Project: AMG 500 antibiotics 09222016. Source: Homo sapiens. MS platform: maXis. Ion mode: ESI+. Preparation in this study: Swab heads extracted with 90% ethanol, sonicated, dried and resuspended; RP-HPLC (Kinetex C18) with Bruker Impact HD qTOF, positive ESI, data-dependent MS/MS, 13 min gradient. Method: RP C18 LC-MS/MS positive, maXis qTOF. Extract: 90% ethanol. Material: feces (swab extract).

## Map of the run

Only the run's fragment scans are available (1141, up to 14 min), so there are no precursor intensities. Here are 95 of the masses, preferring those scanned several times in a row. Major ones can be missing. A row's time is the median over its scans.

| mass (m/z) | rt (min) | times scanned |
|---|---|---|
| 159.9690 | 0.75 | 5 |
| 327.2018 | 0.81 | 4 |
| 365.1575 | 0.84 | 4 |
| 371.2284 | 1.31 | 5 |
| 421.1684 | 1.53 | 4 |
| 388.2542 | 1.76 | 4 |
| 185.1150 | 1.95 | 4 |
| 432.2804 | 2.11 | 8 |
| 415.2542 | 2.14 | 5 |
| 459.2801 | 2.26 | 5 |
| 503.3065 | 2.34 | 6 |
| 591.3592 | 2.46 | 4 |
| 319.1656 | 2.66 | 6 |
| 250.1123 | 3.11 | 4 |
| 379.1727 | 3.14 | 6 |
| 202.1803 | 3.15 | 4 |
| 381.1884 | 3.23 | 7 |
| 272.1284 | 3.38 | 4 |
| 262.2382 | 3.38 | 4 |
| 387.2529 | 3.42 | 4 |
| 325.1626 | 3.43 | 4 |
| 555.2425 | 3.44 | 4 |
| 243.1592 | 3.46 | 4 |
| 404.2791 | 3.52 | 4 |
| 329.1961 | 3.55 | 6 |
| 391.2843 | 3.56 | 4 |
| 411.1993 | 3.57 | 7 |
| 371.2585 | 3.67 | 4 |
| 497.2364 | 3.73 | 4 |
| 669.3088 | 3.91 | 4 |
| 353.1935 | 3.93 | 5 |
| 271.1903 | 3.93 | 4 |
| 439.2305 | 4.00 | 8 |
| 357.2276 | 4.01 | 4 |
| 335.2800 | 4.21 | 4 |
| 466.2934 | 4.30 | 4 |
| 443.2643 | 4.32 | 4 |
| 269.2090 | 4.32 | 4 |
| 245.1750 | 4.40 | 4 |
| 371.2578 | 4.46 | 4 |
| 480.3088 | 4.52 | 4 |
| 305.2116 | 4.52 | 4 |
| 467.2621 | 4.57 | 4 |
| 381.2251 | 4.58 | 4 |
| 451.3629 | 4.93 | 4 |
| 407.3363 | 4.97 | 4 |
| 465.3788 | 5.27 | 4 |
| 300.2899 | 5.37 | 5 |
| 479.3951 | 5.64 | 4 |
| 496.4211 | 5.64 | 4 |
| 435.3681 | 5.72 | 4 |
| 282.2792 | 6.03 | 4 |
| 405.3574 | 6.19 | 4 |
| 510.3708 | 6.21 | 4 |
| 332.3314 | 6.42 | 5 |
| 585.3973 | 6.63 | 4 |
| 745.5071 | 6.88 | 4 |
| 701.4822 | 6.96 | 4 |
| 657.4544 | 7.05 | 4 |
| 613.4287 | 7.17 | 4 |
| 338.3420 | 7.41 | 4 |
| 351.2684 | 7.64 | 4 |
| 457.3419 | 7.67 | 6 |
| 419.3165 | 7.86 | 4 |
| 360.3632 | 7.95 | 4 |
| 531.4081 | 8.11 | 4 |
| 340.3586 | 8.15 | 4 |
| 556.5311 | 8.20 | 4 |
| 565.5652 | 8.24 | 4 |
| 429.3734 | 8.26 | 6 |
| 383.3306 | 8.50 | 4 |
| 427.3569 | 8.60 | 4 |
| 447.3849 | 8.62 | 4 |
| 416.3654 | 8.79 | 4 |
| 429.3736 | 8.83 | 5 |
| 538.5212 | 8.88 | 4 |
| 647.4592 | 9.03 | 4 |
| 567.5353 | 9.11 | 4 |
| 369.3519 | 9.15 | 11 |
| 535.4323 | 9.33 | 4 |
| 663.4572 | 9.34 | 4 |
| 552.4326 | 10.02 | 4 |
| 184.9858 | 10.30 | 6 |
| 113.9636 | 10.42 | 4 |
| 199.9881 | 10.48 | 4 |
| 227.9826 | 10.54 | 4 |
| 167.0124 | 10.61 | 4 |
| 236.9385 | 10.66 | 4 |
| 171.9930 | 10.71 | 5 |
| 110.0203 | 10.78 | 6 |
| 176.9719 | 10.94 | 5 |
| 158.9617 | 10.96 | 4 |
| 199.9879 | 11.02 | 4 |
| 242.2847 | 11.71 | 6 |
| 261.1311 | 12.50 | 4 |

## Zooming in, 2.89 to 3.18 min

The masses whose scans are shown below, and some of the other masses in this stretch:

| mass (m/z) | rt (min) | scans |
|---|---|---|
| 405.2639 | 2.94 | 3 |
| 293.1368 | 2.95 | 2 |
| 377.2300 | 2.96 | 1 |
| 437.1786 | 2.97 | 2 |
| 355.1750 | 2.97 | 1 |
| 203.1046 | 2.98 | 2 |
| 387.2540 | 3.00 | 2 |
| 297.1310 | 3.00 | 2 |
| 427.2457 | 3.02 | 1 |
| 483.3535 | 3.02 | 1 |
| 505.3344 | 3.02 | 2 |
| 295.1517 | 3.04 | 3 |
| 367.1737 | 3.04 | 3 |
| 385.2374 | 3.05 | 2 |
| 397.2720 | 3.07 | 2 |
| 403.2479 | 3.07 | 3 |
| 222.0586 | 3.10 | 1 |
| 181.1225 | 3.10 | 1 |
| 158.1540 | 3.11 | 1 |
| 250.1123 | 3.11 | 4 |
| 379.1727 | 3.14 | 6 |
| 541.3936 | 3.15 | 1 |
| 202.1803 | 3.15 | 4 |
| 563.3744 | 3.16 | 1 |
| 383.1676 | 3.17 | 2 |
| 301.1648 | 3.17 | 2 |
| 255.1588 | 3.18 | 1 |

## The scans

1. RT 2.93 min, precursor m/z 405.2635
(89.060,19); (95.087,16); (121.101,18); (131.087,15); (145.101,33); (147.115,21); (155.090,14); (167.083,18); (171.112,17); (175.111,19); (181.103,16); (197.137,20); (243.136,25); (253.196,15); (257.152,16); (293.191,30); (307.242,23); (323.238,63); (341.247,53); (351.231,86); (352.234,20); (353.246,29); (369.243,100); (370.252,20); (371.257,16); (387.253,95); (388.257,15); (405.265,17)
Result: C24H37O5+; most likely C24H36O5 as [M+H]+. No structure assigned. Class: Steroids and steroid derivatives.
Ranked candidates for C24H36O5 [M+H]+: 18% 7beta-hydroxy-3,12-dioxo-5beta-cholan-24-oate, CC(CCC(=O)O)C1CCC2C3C(O)CC4CC(=O)CCC4(C)C3CC(=O)C12C; 8% 3alpha,11-Dihydroxy-12-oxo-5beta-chol-9(11)-en-24-oic Acid, CC(CCC(=O)O)C1CCC2C3CCC4CC(O)CCC4(C)C3=C(O)C(=O)C12C; 4% 3alpha-Hydroxy-1,7-dioxo-5beta-cholan-24-oic Acid, CC(CCC(=O)O)C1CCC2C3C(=O)CC4CC(O)CC(=O)C4(C)C3CCC12C; 70% none of these
Annotated peaks: 121.101: C9H13+; 131.087: C10H11+; 145.101: C11H13+; 175.111: C12H15O+; 253.196: C19H25+; 293.191: C21H25O+; 307.242: C23H31+; 323.238: C23H31O+; 341.247: C23H33O2+ (loss of CH2O2 + H2O); 351.231: C24H31O2+ (loss of 3 H2O); 369.243: C24H33O3+ (loss of 2 H2O); 370.252: C24H34O3+•; 387.253: C24H35O4+ (loss of H2O); 405.265: precursor

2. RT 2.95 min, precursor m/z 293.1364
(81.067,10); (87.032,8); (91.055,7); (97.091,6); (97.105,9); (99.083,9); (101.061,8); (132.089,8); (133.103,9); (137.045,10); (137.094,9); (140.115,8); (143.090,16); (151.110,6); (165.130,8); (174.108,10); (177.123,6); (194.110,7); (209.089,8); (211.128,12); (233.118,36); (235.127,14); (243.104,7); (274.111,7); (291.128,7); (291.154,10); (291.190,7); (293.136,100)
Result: Ion formula probably C14H22NaO5+.

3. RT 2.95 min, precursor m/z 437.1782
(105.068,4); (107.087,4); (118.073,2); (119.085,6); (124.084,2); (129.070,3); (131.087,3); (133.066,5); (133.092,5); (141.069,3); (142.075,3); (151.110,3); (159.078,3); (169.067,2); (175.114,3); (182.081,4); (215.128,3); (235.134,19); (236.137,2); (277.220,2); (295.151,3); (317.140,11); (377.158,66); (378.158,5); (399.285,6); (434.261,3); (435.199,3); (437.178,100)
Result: C20H30NaO9+; most likely C20H30O9 as [M+Na]+. No structure assigned. Class: Carboxylic acids and derivatives.
Ranked candidates for C20H30O9 [M+Na]+: 11% C=C(CCOC(C)=O)CC1CC(OC(C)=O)C(OC(C)=O)C(CCOC(C)=O)O1; 9% CC(=O)OC(C)CC(CC(CC1CC2CC(CC(=O)O2)O1)OC(C)=O)OC(C)=O (in silico); 5% CC(=O)OC(C)CC(CC(CC1CC(OC(C)=O)C=CO1)OC(C)=O)OC(C)=O (in silico); 4% C=CC(CC(COC(C)=O)OC(C)=O)OC(C=C)CC(COC(C)=O)OC(C)=O; 71% none of these
Annotated peaks: 119.085: C9H11+; 129.070: C10H9+; 141.069: C11H9+; 151.110: C8H16NaO+; 159.078: C9H12NaO+; 215.128: C11H19O4+; 235.134: C14H19O3+; 295.151: C14H24NaO5+; 317.140: C18H21O5+; 437.178: precursor

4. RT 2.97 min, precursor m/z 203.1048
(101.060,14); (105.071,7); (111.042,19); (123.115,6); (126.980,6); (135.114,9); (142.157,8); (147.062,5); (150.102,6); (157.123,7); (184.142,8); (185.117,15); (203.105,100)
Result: Ion formula probably C11H16NaO2+. Another ion of the same compound would help confirm this.

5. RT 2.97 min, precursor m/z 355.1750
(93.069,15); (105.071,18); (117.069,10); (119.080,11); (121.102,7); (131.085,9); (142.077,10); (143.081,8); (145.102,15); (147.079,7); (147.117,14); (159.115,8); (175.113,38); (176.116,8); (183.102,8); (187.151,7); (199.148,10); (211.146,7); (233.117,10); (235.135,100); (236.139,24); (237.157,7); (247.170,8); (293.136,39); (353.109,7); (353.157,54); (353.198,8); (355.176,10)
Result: C18H27O7+; most likely C18H26O7 as [M+H]+. No structure assigned.

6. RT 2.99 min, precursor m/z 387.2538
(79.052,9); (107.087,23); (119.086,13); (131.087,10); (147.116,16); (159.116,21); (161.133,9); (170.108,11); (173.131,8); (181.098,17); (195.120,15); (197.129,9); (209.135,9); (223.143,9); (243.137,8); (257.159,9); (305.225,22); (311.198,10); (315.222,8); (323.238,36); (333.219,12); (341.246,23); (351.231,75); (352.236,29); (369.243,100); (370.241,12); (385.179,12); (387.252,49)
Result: Comes out with scan 1, and the two masses fit one molecule, C24H36O5, as [M+H]+ there and [M+H-H2O]+ here. The ion is then C24H35O4+.
Ranked candidates: 14% 3a-7,12-diketo-cholanic-acid, CC(CCC(=O)O)C1CCC2C3C(=O)CC4CC(O)CCC4(C)C3CC(=O)C12C as [M+H-H2O]+; 10% 3alpha-Hydroxy-12-oxo-5beta-chola-7,9(11)-dien-24-oic Acid, CC(CCC(=O)O)C1CCC2C3=CCC4CC(O)CCC4(C)C3=CC(=O)C21C as [M+H]+; 76% none of these
Annotated peaks: 119.086: C9H11+; 147.116: C11H15+; 159.116: C12H15+; 161.133: C12H17+; 170.108: C13H14+•; 243.137: C16H19O2+; 305.225: C23H29+; 323.238: C23H31O+ (loss of CH2O2 + H2O); 333.219: C24H29O+ (loss of 3 H2O); 341.246: C23H33O2+ (loss of CH2O2); 351.231: C24H31O2+ (loss of 2 H2O); 369.243: C24H33O3+ (loss of H2O); 387.252: precursor

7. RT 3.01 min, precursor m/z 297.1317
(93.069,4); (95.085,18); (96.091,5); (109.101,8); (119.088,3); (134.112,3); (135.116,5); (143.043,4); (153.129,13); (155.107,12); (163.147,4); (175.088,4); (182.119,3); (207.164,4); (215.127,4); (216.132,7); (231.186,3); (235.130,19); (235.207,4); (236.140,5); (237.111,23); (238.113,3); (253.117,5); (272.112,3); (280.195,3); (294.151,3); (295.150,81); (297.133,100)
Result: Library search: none. Formula: undetermined. Mass differences fit C2H4O2 to 237.111. Small ions: 135.116 C10H15+, 109.101 C8H13+, 95.085 C7H11+.

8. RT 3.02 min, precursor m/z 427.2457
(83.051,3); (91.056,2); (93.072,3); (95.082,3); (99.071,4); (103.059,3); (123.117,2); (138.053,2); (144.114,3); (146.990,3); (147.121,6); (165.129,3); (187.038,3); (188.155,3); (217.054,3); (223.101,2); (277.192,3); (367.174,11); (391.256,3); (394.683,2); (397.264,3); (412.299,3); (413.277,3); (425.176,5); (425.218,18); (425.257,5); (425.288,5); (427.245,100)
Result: Elutes with scan 1, and the two masses fit one molecule, C24H36O5, as [M+H]+ there and [M+Na]+ here. That would make the ion C24H36NaO5+.

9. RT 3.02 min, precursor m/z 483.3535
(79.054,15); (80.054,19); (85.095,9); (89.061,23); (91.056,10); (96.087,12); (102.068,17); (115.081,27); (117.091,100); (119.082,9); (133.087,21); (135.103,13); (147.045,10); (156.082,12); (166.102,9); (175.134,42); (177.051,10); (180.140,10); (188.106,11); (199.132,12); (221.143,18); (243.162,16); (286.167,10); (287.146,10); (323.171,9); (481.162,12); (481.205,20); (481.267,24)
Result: Tentatively PPG (8), CC(O)COC(C)COC(C)COC(C)COC(C)COC(C)COC(C)COC(C)CO (C24H50O9, [M+H]+). Class: Organooxygen compounds.
Ranked candidates for C24H50O9 [M+H]+: 51% PPG (8), CC(O)COC(C)COC(C)COC(C)COC(C)COC(C)COC(C)COC(C)CO; 7% CC(O)COC(C)COC(C)COC(C)COCC(C)OCC(C)OCC(C)OCC(C)O; 5% CCCCCCCCOCCOCCOCCOCCOCCOCCOCCOCCO; 37% none of these
Annotated peaks: 79.054: C6H7+; 89.061: C4H9O2+; 117.091: C6H13O2+; 133.087: C6H13O3+; 175.134: C9H19O3+; 199.132: C11H19O3+

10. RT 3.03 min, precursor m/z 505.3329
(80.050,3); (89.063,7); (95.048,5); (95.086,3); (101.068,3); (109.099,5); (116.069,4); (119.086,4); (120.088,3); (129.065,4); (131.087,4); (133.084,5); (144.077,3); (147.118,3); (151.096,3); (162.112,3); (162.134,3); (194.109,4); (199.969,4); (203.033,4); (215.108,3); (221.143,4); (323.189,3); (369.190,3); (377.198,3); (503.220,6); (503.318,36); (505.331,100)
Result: Comes out with scan 9, and the two masses fit one molecule, C24H50O9, as [M+H]+ there and [M+Na]+ here. Without that clue: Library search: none. Formula: undetermined. Small ions: 131.087 C10H11+, 129.065 C5H9N2O2+, 119.086 C9H11+, 95.086 C7H11+, 80.050 C5H6N+.

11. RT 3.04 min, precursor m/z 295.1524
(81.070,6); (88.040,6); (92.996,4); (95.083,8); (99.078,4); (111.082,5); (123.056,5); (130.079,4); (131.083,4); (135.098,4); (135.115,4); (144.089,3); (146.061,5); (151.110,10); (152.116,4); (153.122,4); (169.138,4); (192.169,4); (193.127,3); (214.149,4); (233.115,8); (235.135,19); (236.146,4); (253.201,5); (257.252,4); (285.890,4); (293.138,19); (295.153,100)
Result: Composition C14H24NaO5+; not identified further. A better scan would help confirm this.

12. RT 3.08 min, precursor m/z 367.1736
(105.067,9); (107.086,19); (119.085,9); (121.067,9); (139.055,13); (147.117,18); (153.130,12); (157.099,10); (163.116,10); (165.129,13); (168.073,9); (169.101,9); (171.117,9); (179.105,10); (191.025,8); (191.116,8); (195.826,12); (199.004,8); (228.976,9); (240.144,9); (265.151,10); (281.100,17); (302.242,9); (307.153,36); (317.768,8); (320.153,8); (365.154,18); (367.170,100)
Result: Ion formula probably C17H28NaO7+. A better scan would help confirm this.

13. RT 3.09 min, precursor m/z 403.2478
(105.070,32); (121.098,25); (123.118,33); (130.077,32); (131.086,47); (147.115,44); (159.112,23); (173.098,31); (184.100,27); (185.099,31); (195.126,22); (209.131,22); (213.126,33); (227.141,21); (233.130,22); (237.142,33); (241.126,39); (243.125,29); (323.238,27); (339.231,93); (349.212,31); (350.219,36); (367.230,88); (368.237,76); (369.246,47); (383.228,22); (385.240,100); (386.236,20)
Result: Composition C24H35O5+; not identified further. A better scan would help confirm this.

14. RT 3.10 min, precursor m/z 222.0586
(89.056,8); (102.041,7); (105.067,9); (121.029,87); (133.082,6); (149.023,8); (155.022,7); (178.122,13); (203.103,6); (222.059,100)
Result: Ion formula probably C11H12NO2S+.
Annotated peaks: 121.029: C7H5O2+; 222.059: precursor

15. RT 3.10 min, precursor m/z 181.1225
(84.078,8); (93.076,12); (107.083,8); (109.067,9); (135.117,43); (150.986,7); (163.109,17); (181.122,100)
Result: Tentatively Dihydroactinidiolide, CC1(C)CCCC2(C)OC(=O)C=C12 (C11H16O2, [M+H]+).

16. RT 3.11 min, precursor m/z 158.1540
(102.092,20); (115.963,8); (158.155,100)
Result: Composition C9H20NO+; not identified further. A better scan would help confirm this.
Annotated peaks: 102.092: C5H12NO+ (loss of C4H8); 158.155: precursor

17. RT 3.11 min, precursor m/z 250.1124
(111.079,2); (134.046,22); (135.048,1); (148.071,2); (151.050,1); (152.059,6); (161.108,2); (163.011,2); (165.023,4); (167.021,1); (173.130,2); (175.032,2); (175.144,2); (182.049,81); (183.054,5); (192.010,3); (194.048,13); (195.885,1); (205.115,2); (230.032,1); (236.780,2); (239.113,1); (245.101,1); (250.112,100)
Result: C11H16N5S+; most likely C11H15N5S as [M+H]+. No structure assigned. Class: Imidazopyrimidines.
Ranked candidates for C11H15N5S [M+H]+: 34% N-(3-methylbut-2-enyl)-2-methylsulfanyl-7H-purin-6-amine, CSc1nc(NCC=C(C)C)c2[nH]cnc2n1; 66% none of these
Annotated peaks: 134.046: C5H4N5+; 165.023: C6H5N4S+ (loss of C5H11N); 182.049: C6H8N5S+ (loss of C5H8); 194.048: C7H8N5S+ (loss of C4H8); 250.112: precursor

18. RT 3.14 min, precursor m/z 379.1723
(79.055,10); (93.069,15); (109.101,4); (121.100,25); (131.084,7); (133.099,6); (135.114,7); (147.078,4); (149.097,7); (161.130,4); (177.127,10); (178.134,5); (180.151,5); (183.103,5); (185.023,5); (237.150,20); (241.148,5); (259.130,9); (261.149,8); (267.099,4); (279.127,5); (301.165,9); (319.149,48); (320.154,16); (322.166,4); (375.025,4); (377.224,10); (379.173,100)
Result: C18H28NaO7+; most likely C18H28O7 as [M+Na]+. No structure assigned.

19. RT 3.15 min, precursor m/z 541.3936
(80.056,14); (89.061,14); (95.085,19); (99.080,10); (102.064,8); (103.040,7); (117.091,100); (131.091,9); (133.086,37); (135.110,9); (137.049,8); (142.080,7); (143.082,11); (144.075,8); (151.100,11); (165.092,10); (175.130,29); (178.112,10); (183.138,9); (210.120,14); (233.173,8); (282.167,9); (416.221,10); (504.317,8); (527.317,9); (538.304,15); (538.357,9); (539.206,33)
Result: Ion formula probably C27H57O10+.
Ranked candidates for C27H56O10 [M+H]+: 42% PPG (9), CC(O)COC(C)COC(C)COC(C)COC(C)COC(C)COC(C)COC(C)COC(C)CO; 58% none of these
Annotated peaks: 95.085: C7H11+; 99.080: C6H11O+; 103.040: C4H7O3+; 117.091: C6H13O2+; 133.086: C6H13O3+; 183.138: C11H19O2+; 233.173: C12H25O4+

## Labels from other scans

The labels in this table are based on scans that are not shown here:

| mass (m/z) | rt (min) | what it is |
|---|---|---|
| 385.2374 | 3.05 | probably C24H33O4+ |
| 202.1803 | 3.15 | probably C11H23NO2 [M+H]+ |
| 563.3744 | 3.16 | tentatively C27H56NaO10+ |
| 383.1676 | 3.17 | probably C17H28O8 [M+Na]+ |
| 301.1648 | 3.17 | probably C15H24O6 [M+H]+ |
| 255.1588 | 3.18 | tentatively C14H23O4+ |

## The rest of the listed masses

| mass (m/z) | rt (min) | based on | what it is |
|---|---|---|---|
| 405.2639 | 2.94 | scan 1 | probably C24H36O5 [M+H]+ |
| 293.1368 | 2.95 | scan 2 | tentatively C14H22NaO5+ |
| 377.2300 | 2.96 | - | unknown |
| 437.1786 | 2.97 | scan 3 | probably C20H30O9 [M+Na]+ |
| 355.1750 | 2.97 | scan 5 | probably C18H26O7 [M+H]+ |
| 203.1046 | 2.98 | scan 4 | tentatively C11H16NaO2+ |
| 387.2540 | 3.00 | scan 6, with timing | probably [M+H-H2O]+ of the molecule that gives 405.2639 (C24H36O5) |
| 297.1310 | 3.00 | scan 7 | unknown |
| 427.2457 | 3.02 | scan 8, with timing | probably [M+Na]+ of the molecule that gives 405.2639 (C24H36O5) |
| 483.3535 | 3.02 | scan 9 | tentatively PPG (8), C24H50O9 [M+H]+, usually a lab contaminant |
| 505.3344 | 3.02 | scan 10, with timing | probably [M+Na]+ of the molecule that gives 483.3535 (tentatively PPG (8)), usually a lab contaminant |
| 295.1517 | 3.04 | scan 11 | probably C14H24NaO5+ |
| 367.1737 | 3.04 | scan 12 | tentatively C17H28NaO7+ |
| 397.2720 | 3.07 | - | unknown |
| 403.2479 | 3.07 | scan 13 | probably C24H35O5+ |
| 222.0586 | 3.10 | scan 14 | tentatively C11H12NO2S+ |
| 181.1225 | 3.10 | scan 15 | tentatively Dihydroactinidiolide, C11H16O2 [M+H]+ |
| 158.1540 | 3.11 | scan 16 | probably C9H20NO+ |
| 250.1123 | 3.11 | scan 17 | probably C11H15N5S [M+H]+ |
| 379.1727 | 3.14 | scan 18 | probably C18H28O7 [M+Na]+ |
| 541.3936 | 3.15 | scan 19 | tentatively C27H57O10+ |

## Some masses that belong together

- At 2.94 min, 3 masses probably come from one molecule, C24H36O5: 405.2639 [M+H]+, 427.2457 [M+Na]+ and 387.2540 [M+H-H2O]+.
- At 3.02 min, 2 masses probably come from one molecule, tentatively PPG (8) (C24H50O9), usually a lab contaminant: 483.3535 [M+H]+ and 505.3344 [M+Na]+.